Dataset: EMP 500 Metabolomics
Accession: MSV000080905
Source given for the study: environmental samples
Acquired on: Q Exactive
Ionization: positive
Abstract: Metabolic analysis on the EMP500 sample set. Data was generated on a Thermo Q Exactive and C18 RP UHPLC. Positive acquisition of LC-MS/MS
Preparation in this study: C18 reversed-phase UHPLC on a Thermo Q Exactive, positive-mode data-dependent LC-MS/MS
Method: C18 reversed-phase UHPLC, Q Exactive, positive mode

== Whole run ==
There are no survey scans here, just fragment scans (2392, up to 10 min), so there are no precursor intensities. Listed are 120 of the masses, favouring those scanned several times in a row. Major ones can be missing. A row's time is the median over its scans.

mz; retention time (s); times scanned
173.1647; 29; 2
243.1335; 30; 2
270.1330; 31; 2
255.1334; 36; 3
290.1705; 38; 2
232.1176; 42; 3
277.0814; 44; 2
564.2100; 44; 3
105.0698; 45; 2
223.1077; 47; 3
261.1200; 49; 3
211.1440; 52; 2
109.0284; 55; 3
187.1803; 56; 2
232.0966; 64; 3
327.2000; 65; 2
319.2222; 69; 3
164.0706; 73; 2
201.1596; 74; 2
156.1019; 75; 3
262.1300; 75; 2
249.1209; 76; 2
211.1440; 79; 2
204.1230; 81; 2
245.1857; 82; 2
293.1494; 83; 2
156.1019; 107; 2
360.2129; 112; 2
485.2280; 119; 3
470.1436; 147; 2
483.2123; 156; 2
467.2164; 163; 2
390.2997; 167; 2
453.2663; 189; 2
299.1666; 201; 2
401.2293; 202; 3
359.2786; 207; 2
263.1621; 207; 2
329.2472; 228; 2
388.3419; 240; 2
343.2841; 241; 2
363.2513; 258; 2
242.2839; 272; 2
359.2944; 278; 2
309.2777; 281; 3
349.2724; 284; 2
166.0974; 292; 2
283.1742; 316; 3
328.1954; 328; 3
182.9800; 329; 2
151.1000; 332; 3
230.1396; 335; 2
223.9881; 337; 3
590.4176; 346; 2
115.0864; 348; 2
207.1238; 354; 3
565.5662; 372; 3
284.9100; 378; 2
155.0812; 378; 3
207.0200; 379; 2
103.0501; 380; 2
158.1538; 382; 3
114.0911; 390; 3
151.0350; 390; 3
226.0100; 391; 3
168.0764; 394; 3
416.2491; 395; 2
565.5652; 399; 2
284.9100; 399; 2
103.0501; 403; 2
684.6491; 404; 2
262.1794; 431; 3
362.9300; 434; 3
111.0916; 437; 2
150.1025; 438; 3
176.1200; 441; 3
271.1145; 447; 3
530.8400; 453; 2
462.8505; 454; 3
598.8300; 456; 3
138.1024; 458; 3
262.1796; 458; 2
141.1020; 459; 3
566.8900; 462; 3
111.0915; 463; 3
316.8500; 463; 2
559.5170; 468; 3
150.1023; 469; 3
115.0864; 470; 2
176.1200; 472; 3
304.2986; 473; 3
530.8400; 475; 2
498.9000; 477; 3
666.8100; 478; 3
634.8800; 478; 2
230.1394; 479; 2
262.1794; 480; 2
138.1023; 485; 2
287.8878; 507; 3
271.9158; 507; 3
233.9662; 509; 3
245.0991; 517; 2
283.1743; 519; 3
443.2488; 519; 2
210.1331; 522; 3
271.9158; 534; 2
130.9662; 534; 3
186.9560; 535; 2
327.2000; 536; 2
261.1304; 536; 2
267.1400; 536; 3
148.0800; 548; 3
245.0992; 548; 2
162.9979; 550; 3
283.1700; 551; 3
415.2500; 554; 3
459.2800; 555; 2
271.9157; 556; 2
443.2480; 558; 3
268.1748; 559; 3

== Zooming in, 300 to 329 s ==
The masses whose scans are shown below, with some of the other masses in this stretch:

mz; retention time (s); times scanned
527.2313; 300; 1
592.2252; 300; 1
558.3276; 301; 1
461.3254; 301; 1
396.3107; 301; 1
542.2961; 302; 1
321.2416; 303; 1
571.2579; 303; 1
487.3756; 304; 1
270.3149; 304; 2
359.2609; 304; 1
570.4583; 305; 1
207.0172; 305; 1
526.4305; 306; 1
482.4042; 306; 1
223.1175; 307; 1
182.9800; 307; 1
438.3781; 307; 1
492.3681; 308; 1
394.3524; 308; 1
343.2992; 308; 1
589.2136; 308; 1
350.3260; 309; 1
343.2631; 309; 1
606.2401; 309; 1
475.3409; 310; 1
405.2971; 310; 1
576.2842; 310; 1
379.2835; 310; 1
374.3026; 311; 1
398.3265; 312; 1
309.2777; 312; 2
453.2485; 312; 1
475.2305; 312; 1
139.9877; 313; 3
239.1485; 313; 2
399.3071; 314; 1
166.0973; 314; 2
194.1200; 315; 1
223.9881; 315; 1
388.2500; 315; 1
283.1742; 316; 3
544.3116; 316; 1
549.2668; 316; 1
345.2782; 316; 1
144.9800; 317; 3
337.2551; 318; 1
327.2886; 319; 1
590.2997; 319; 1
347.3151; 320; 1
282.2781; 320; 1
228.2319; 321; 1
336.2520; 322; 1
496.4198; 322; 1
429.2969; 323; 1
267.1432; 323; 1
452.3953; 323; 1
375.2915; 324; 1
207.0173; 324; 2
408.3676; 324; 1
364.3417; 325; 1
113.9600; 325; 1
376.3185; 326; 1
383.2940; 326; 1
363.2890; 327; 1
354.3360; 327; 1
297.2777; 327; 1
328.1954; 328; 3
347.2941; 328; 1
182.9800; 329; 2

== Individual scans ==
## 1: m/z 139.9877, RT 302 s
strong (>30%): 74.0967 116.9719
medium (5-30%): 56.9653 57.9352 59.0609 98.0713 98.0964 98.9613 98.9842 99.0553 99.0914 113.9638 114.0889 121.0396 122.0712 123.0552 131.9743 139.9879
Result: Likely inorganic or metal-containing ion. A better scan would help confirm this.

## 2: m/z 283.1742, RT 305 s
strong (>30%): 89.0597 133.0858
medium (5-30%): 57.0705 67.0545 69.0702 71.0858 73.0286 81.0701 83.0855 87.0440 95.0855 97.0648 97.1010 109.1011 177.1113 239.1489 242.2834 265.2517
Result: Ion formula C12H27O7+; adduct and structure open. Class: Organooxygen compounds. May be an in-source fragment.
Fragment ions:
- 57.0705 C4H9+
- 67.0545 C5H7+
- 69.0702 C5H9+
- 71.0858 C5H11+
- 73.0286 C3H5O2+
- 81.0701 C6H9+
- 83.0855 C6H11+
- 87.0440 C4H7O2+
- 89.0597 C4H9O2+
- 95.0855 C7H11+
- 97.0648 C6H9O+
- 97.1010 C7H13+
- 109.1011 C8H13+
- 133.0858 C6H13O3+
- 177.1113 C8H17O4+
- 239.1489 C10H23O6+

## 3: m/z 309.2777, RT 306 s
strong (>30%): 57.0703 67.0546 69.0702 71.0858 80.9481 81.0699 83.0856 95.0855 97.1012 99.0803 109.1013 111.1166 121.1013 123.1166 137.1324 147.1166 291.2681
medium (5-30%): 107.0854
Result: Ion formula C20H37O2+; adduct and structure open. Class: Fatty Acyls.
Fragment ions:
- 57.0703 C4H9+
- 67.0546 C5H7+
- 69.0702 C5H9+
- 71.0858 C5H11+
- 81.0699 C6H9+
- 83.0856 C6H11+
- 95.0855 C7H11+
- 97.1012 C7H13+
- 99.0803 C6H11O+
- 107.0854 C8H11+
- 109.1013 C8H13+
- 111.1166 C8H15+
- 121.1013 C9H13+
- 123.1166 C9H15+
- 137.1324 C10H17+
- 147.1166 C11H15+
- 291.2681 C20H35O+

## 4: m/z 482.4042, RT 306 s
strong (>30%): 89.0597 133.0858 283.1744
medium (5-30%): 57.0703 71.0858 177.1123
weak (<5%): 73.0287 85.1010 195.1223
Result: Likely formula C25H52O7 ([M+NH4]+, ion C25H56NO7+). Class: Organooxygen compounds.
Fragment ions:
- 57.0703 C4H9+
- 71.0858 C5H11+
- 85.1010 C6H13+
- 195.1223 C8H19O5+
- 283.1744 C12H27O7+
Possible structures for C25H52O7 [M+NH4]+ (probability):
- 0.27 CCCCCCCCCCCCCOCCOCCOCCOCCOCCOCCO
- 0.08 CCCCCCCCCCCC(C)OCCOCCOCCOCCOCCOCCO (in silico)
- 0.65 none of these

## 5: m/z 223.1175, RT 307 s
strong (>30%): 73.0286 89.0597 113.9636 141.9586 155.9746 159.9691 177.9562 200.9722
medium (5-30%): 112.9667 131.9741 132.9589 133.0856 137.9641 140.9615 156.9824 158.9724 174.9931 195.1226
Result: Tentatively 2-[2-[2-(2-hydroxyethoxy)ethoxy]ethoxy]ethyl formate, O=COCCOCCOCCOCCO (C9H18O6, [M+H]+). Some main peaks are unassigned, so the spectrum may be mixed.

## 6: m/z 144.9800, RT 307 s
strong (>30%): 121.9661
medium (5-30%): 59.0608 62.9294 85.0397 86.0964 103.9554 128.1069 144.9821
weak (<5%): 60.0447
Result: Likely inorganic or metal-containing ion. A better scan would help confirm this.

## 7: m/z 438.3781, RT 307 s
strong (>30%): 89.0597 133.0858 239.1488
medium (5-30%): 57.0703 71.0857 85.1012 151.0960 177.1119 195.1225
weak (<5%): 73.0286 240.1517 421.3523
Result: Likely formula C23H48O6 ([M+NH4]+, ion C23H52NO6+). Class: Organooxygen compounds.
Fragment ions:
- 57.0703 C4H9+
- 71.0857 C5H11+
- 73.0286 C3H5O2+
- 85.1012 C6H13+
- 151.0960 C6H15O4+
- 195.1225 C8H19O5+
- 239.1488 C10H23O6+
Possible structures for C23H48O6 [M+NH4]+ (probability):
- 0.20 2-[2-[2-[2-(2-tridecoxyethoxy)ethoxy]ethoxy]ethoxy]ethanol, CCCCCCCCCCCCCOCCOCCOCCOCCOCCO
- 0.11 CCCCCCCCCCCC(C)OCCOCCOCCOCCOCCO (in silico)
- 0.69 none of these

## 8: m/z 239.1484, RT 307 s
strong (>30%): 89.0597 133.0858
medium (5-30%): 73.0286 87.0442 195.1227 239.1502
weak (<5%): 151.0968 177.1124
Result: Ion formula C10H23O6+; adduct and structure open. May be an in-source fragment.
Fragment ions:
- 73.0286 C3H5O2+
- 87.0442 C4H7O2+
- 89.0597 C4H9O2+
- 133.0858 C6H13O3+
- 151.0968 C6H15O4+
- 177.1124 C8H17O4+
- 195.1227 C8H19O5+
- 239.1502 precursor

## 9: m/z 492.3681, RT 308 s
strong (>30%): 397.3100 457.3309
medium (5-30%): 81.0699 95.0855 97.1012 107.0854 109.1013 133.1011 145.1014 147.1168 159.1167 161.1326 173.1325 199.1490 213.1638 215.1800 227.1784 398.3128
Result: Likely formula C29H46O5 ([M+NH4]+, ion C29H50NO5+). Class: Steroids and steroid derivatives.
Fragment ions:
- 81.0699 C6H9+
- 95.0855 C7H11+
- 97.1012 C7H13+
- 107.0854 C8H11+
- 109.1013 C8H13+
- 133.1011 C10H13+
- 145.1014 C11H13+
- 147.1168 C11H15+
- 159.1167 C12H15+
- 161.1326 C12H17+
- 173.1325 C13H17+
- 199.1490 C15H19+
- 213.1638 C16H21+
- 215.1800 C16H23+
- 227.1784 C17H23+
- 397.3100 C27H41O2+
- 457.3309 C29H45O4+

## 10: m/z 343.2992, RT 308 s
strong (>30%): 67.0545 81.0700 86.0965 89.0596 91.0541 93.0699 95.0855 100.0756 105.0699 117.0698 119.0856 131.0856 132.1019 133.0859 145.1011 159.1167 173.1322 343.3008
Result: Low-mass fragments fit 173.1322 C13H17+, 159.1167 C12H15+, 145.1011 C11H13+, 133.0859 C6H13O3+, 132.1019 C6H14NO2+, 131.0856 C10H11+, 119.0856 C9H11+, 117.0698 C9H9+, 105.0699 C8H9+, 100.0756 C5H10NO+, 95.0855 C7H11+, 93.0699 C7H9+, 91.0541 C7H7+, 89.0596 C4H9O2+, 86.0965 C5H12N+, 81.0700 C6H9+, 67.0545 C5H7+. Commonly read as 133.0859 (polyethylene glycol unit), 91.0541 (benzyl or tropylium), 89.0596 (polyethylene glycol unit), though other structures fit.

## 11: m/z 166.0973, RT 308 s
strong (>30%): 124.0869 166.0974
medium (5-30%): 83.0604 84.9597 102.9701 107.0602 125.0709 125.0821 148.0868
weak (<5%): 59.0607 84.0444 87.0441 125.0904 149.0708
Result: Likely formula C8H11N3O ([M+H]+, ion C8H12N3O+).
Fragment ions:
- 83.0604 C4H7N2+
- 84.0444 C4H6NO+
- 107.0602 C6H7N2+
- 124.0869 C6H10N3+
- 125.0709 C6H9N2O+
- 148.0868 C8H10N3+
- 166.0974 precursor
Possible structures for C8H11N3O [M+H]+ (probability):
- 0.08 N-(2,4-diaminophenyl)acetamide, CC(=O)Nc1ccc(N)cc1N
- 0.05 CC(=O)Nc1cnc(C)nc1C (in silico)
- 0.03 N-(2,5-dimethylpyrimidin-4-yl)acetamide, CC(=O)Nc1nc(C)ncc1C (in silico)
- 0.84 none of these

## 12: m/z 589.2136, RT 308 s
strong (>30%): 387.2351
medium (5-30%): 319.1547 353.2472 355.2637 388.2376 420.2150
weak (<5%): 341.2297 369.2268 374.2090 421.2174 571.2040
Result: Formula candidates: C28H37N4O6S2+, score 0.09.

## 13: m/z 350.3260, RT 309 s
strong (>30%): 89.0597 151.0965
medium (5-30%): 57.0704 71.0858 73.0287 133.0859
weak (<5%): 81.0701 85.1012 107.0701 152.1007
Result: Likely formula C19H40O4 ([M+NH4]+, ion C19H44NO4+). Class: Organooxygen compounds.
Fragment ions:
- 57.0704 C4H9+
- 71.0858 C5H11+
- 73.0287 C3H5O2+
- 85.1012 C6H13+
- 107.0701 C4H11O3+
- 151.0965 C6H15O4+
Possible structures for C19H40O4 [M+NH4]+ (probability):
- 0.50 2-[2-(2-tridecoxyethoxy)ethoxy]ethanol, CCCCCCCCCCCCCOCCOCCOCCO
- 0.09 2-[2-(2-tridecan-2-yloxyethoxy)ethoxy]ethanol, CCCCCCCCCCCC(C)OCCOCCOCCO
- 0.41 none of these

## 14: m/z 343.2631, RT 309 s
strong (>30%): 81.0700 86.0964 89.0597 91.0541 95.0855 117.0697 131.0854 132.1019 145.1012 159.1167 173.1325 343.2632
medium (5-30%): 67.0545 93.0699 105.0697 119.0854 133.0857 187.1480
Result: Low-mass fragments fit 173.1325 C13H17+, 159.1167 C12H15+, 145.1012 C11H13+, 132.1019 C6H14NO2+, 131.0854 C10H11+, 119.0854 C9H11+, 117.0697 C9H9+, 105.0697 C8H9+, 95.0855 C7H11+, 93.0699 C7H9+, 91.0541 C7H7+, 89.0597 C4H9O2+, 86.0964 C5H12N+, 81.0700 C6H9+, 67.0545 C5H7+. Commonly read as 91.0541 (benzyl or tropylium), 89.0597 (polyethylene glycol unit), 86.0964 (leucine or isoleucine immonium), though other structures fit.

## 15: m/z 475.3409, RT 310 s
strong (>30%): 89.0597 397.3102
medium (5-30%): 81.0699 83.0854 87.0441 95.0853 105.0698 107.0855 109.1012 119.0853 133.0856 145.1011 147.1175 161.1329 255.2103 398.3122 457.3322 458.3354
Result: Elutes with scan 9, and together they fit one molecule, C29H46O5, as [M+NH4]+ there and [M+H]+ here. That would make the ion C29H47O5+.
Fragment ions:
- 81.0699 C6H9+
- 83.0854 C6H11+
- 87.0441 C4H7O2+
- 95.0853 C7H11+
- 105.0698 C8H9+
- 107.0855 C8H11+
- 109.1012 C8H13+
- 119.0853 C9H11+
- 145.1011 C11H13+
- 147.1175 C11H15+
- 161.1329 C12H17+
- 255.2103 C19H27+
- 397.3102 C27H41O2+
- 457.3322 C29H45O4+

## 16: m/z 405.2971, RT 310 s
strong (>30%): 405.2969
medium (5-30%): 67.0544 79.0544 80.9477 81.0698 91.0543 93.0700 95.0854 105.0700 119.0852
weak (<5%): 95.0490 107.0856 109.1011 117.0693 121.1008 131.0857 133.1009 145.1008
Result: Low-mass fragments fit 145.1008 C11H13+, 133.1009 C10H13+, 131.0857 C10H11+, 121.1008 C9H13+, 119.0852 C9H11+, 117.0693 C9H9+, 109.1011 C8H13+, 107.0856 C8H11+, 105.0700 C8H9+, 95.0854 C7H11+, 93.0700 C7H9+, 91.0543 C7H7+, 81.0698 C6H9+, 79.0544 C6H7+, 67.0544 C5H7+. Commonly read as 91.0543 (benzyl or tropylium), though other structures fit. Formula candidates: C23H42NaO4+, score 0.09.

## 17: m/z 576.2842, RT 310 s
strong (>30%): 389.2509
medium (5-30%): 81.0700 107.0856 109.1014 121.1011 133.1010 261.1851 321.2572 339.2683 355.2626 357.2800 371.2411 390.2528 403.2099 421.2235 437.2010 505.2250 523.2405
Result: Low-mass fragments fit 133.1010 C10H13+, 121.1011 C9H13+, 109.1014 C8H13+, 107.0856 C8H11+, 81.0700 C6H9+.

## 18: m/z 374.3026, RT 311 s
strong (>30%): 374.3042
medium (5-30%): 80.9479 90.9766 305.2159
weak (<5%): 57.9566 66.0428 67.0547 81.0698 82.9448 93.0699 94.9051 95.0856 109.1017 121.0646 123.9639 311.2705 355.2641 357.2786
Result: Ion formula C22H41NNaO2+; adduct and structure open. Another ion of the same compound would help confirm this.

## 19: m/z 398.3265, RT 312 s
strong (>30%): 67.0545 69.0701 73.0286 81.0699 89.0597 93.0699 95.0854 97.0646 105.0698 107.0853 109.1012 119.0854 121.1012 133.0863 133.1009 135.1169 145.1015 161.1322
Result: Best ion formula, uncertain: C23H44NO4+. A better scan would help confirm this.
Fragment ions:
- 67.0545 C5H7+
- 69.0701 C5H9+
- 73.0286 C3H5O2+
- 81.0699 C6H9+
- 93.0699 C7H9+
- 95.0854 C7H11+
- 97.0646 C6H9O+
- 105.0698 C8H9+
- 107.0853 C8H11+
- 109.1012 C8H13+
- 119.0854 C9H11+
- 121.1012 C9H13+
- 133.1009 C10H13+
- 135.1169 C10H15+
- 145.1015 C11H13+
- 161.1322 C12H17+

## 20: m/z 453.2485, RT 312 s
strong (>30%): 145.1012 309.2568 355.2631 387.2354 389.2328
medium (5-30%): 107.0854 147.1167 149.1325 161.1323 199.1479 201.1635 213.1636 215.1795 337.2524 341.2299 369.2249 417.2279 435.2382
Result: Losses from the precursor: H2O to 435.2382, 2 H2O to 417.2279, CH2O2 + H2O to 389.2328. Formula candidates: C25H33N4O4+, score 0.61. The first would be C25H32N4O4 as [M+H]+. If C25H33N4O4+: fragment formulas: 435.2382 C25H31N4O3+, 417.2279 C25H29N4O2+, 389.2328 C24H29N4O+, 309.2568 C23H33+, 215.1795 C16H23+, 213.1636 C16H21+, 201.1635 C15H21+, 199.1479 C15H19+, 161.1323 C12H17+, 149.1325 C11H17+, 147.1167 C11H15+, 145.1012 C11H13+, 107.0854 C8H11+.

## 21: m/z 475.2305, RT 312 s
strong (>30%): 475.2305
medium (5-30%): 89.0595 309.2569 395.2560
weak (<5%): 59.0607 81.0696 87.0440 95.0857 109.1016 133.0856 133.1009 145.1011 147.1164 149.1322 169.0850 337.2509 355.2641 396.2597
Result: Low-mass fragments fit 149.1322 C11H17+, 147.1164 C11H15+, 145.1011 C11H13+, 133.1009 C10H13+, 109.1016 C8H13+, 95.0857 C7H11+, 89.0595 C4H9O2+, 87.0440 C4H7O2+, 81.0696 C6H9+, 59.0607 C2H7N2+. Commonly read as 89.0595 (polyethylene glycol unit), though other structures fit. Formula candidates: C26H35O8+, score 0.20.

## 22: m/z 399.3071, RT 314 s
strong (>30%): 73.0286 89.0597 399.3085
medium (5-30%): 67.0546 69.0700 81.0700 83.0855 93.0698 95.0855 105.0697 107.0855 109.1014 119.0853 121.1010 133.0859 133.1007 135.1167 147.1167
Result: Low-mass fragments fit 147.1167 C11H15+, 135.1167 C10H15+, 133.1007 C10H13+, 133.0859 C6H13O3+, 121.1010 C9H13+, 119.0853 C9H11+, 109.1014 C8H13+, 107.0855 C8H11+, 105.0697 C8H9+, 95.0855 C7H11+, 93.0698 C7H9+, 89.0597 C4H9O2+, 83.0855 C6H11+, 81.0700 C6H9+, 73.0286 C3H5O2+, 69.0700 C5H9+, 67.0546 C5H7+. Commonly read as 133.0859 (polyethylene glycol unit), 89.0597 (polyethylene glycol unit), though other structures fit.

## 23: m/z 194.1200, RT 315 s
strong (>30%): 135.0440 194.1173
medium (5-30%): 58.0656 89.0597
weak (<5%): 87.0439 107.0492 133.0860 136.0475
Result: Likely formula C11H15NO2 ([M+H]+, ion C11H16NO2+).
Fragment ions:
- 58.0656 C3H8N+
- 107.0492 C7H7O+
- 135.0440 C8H7O2+
- 194.1173 precursor
Possible structures for C11H15NO2 [M+H]+ (probability):
- 0.20 Butyl 4-aminobenzoate, CCCCOC(=O)c1ccc(N)cc1
- 0.04 pentyl pyridine-4-carboxylate, CCCCCOC(=O)c1ccncc1
- 0.76 none of these

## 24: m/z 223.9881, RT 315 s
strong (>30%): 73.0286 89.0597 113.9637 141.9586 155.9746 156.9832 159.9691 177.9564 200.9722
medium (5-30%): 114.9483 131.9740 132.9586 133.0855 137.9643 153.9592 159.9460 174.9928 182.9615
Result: Likely inorganic or metal-containing ion.

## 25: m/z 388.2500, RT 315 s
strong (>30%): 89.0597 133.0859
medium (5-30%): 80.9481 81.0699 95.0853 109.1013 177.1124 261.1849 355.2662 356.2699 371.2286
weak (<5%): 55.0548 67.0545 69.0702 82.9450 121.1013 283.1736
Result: Likely formula C23H30O4 ([M+NH4]+, ion C23H34NO4+). A better scan would help confirm this.
Fragment ions:
- 69.0702 C5H9+
- 81.0699 C6H9+
- 95.0853 C7H11+
- 109.1013 C8H13+
- 261.1849 C17H25O2+

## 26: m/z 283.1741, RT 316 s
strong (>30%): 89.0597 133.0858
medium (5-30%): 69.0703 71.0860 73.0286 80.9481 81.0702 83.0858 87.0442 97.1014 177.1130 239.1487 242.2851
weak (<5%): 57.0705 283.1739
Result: C12H26O7, [M+H]+: Hexaethylene glycol or an isomer (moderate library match). OCCOCCOCCOCCOCCOCCO. Class: Organooxygen compounds.
Fragment ions:
- 87.0442 C4H7O2+
- 89.0597 C4H9O2+
- 133.0858 C6H13O3+
- 177.1130 C8H17O4+
- 239.1487 C10H23O6+
- 283.1739 precursor

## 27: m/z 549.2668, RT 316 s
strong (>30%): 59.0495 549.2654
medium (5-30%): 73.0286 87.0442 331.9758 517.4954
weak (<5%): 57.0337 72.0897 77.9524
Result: Low-mass fragments fit 87.0442 C4H7O2+, 73.0286 C3H5O2+, 59.0495 C3H7O+, 57.0337 C3H5O+. Formula candidates: C22H46O13P+, score 0.22; C27H42NaO10+, score 0.11.

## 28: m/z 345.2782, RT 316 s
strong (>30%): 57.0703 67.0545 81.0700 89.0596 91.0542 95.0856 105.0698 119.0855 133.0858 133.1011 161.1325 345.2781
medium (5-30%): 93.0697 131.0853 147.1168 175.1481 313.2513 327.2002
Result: Best ion formula, uncertain: C23H37O2+.
Fragment ions:
- 57.0703 C4H9+
- 67.0545 C5H7+
- 81.0700 C6H9+
- 91.0542 C7H7+
- 93.0697 C7H9+
- 95.0856 C7H11+
- 105.0698 C8H9+
- 119.0855 C9H11+
- 131.0853 C10H11+
- 133.1011 C10H13+
- 147.1168 C11H15+
- 161.1325 C12H17+
- 175.1481 C13H19+
- 313.2513 C22H33O+
- 345.2781 precursor

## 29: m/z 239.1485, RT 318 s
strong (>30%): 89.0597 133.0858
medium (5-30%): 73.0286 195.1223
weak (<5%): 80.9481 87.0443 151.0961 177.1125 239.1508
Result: Ion formula C10H23O6+; adduct and structure open. Class: Organooxygen compounds. May be an in-source fragment.
Fragment ions:
- 73.0286 C3H5O2+
- 87.0443 C4H7O2+
- 89.0597 C4H9O2+
- 133.0858 C6H13O3+
- 177.1125 C8H17O4+
- 195.1223 C8H19O5+
- 239.1508 precursor

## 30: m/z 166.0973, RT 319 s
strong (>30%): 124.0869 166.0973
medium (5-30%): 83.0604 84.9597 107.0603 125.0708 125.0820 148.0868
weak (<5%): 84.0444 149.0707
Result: Ion formula C8H12N3O+; adduct and structure open.
Fragment ions:
- 83.0604 C4H7N2+
- 84.0444 C4H6NO+
- 107.0603 C6H7N2+
- 124.0869 C6H10N3+
- 125.0708 C6H9N2O+
- 148.0868 C8H10N3+
- 166.0973 precursor

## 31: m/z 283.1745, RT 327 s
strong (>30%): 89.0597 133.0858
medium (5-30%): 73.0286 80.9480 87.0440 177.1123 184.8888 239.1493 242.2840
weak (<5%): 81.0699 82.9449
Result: Tentative: Hexaethylene glycol (C12H26O7, [M+H]+), C(COCCOCCO)OCCOCCOCCO, or a close isomer. (Organic oxygen compounds / Organooxygen compounds).
Fragment ions:
- 87.0440 C4H7O2+
- 89.0597 C4H9O2+
- 133.0858 C6H13O3+
- 177.1123 C8H17O4+
- 239.1493 C10H23O6+

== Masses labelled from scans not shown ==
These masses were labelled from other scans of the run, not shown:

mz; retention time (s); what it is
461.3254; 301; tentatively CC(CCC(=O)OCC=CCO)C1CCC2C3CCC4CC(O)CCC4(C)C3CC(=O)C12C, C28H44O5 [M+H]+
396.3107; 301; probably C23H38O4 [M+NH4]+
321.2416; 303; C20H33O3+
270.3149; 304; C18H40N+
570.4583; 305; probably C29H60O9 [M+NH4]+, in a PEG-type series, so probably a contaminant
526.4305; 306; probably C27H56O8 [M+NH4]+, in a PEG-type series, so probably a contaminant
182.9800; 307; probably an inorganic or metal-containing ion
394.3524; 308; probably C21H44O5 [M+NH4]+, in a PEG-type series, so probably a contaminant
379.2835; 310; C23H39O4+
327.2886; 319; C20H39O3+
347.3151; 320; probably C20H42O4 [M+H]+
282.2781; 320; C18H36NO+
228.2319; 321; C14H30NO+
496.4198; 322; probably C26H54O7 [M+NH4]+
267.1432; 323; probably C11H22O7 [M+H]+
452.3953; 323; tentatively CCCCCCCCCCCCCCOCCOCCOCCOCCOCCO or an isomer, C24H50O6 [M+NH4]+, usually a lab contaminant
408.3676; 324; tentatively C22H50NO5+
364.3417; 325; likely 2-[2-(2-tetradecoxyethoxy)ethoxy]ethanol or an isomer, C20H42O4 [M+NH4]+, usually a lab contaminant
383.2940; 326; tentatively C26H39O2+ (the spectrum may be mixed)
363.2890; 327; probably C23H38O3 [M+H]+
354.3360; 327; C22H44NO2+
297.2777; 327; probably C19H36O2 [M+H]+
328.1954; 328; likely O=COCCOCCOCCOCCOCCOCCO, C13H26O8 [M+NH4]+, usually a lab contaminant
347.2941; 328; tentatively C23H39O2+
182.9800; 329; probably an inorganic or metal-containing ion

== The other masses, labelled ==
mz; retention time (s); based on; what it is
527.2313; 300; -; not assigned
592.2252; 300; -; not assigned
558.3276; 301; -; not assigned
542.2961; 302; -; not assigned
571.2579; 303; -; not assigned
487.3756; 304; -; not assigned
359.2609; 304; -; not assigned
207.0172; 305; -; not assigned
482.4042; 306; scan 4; probably C25H52O7 [M+NH4]+, in a PEG-type series, so probably a contaminant
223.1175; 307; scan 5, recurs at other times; tentatively 2-[2-[2-(2-hydroxyethoxy)ethoxy]ethoxy]ethyl formate, C9H18O6 [M+H]+ (the spectrum may be mixed), usually a lab contaminant (perhaps background, or a peak's tail)
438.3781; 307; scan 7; probably C23H48O6 [M+NH4]+, in a PEG-type series, so probably a contaminant
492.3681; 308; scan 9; probably C29H46O5 [M+NH4]+
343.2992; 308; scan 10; not assigned
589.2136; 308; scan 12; not assigned
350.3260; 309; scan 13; probably C19H40O4 [M+NH4]+, in a PEG-type series, so probably a contaminant
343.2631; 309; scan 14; not assigned
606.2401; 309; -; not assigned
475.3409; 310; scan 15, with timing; probably [M+H]+ of the molecule that gives 492.3681 (C29H46O5)
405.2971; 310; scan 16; not assigned
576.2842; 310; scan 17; not assigned
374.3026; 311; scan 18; probably C22H41NNaO2+
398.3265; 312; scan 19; tentatively C23H44NO4+
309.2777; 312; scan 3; C20H37O2+
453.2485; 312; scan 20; not assigned
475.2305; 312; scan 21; not assigned
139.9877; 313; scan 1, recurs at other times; probably an inorganic or metal-containing ion (perhaps background, or a peak's tail)
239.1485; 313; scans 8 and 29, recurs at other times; C10H23O6+ (perhaps background, or a peak's tail)
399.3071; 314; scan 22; not assigned
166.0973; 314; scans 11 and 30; probably C8H11N3O [M+H]+
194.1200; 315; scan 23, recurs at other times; probably C11H15NO2 [M+H]+ (perhaps background, or a peak's tail)
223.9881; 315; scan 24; probably an inorganic or metal-containing ion
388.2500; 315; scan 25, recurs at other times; probably C23H30O4 [M+NH4]+ (perhaps background, or a peak's tail)
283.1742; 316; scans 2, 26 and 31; tentatively Hexaethylene glycol or an isomer, C12H26O7 [M+H]+, usually a lab contaminant
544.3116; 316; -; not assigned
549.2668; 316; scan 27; not assigned
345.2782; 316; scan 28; tentatively C23H37O2+
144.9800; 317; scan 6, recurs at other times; probably an inorganic or metal-containing ion (perhaps background, or a peak's tail)
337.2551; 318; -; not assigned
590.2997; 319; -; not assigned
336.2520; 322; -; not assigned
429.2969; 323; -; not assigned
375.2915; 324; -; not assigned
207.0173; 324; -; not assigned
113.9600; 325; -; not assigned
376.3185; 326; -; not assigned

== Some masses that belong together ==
- At 308 s, 2 masses probably come from one molecule, C29H46O5: 492.3681 [M+NH4]+ and 475.3409 [M+H]+.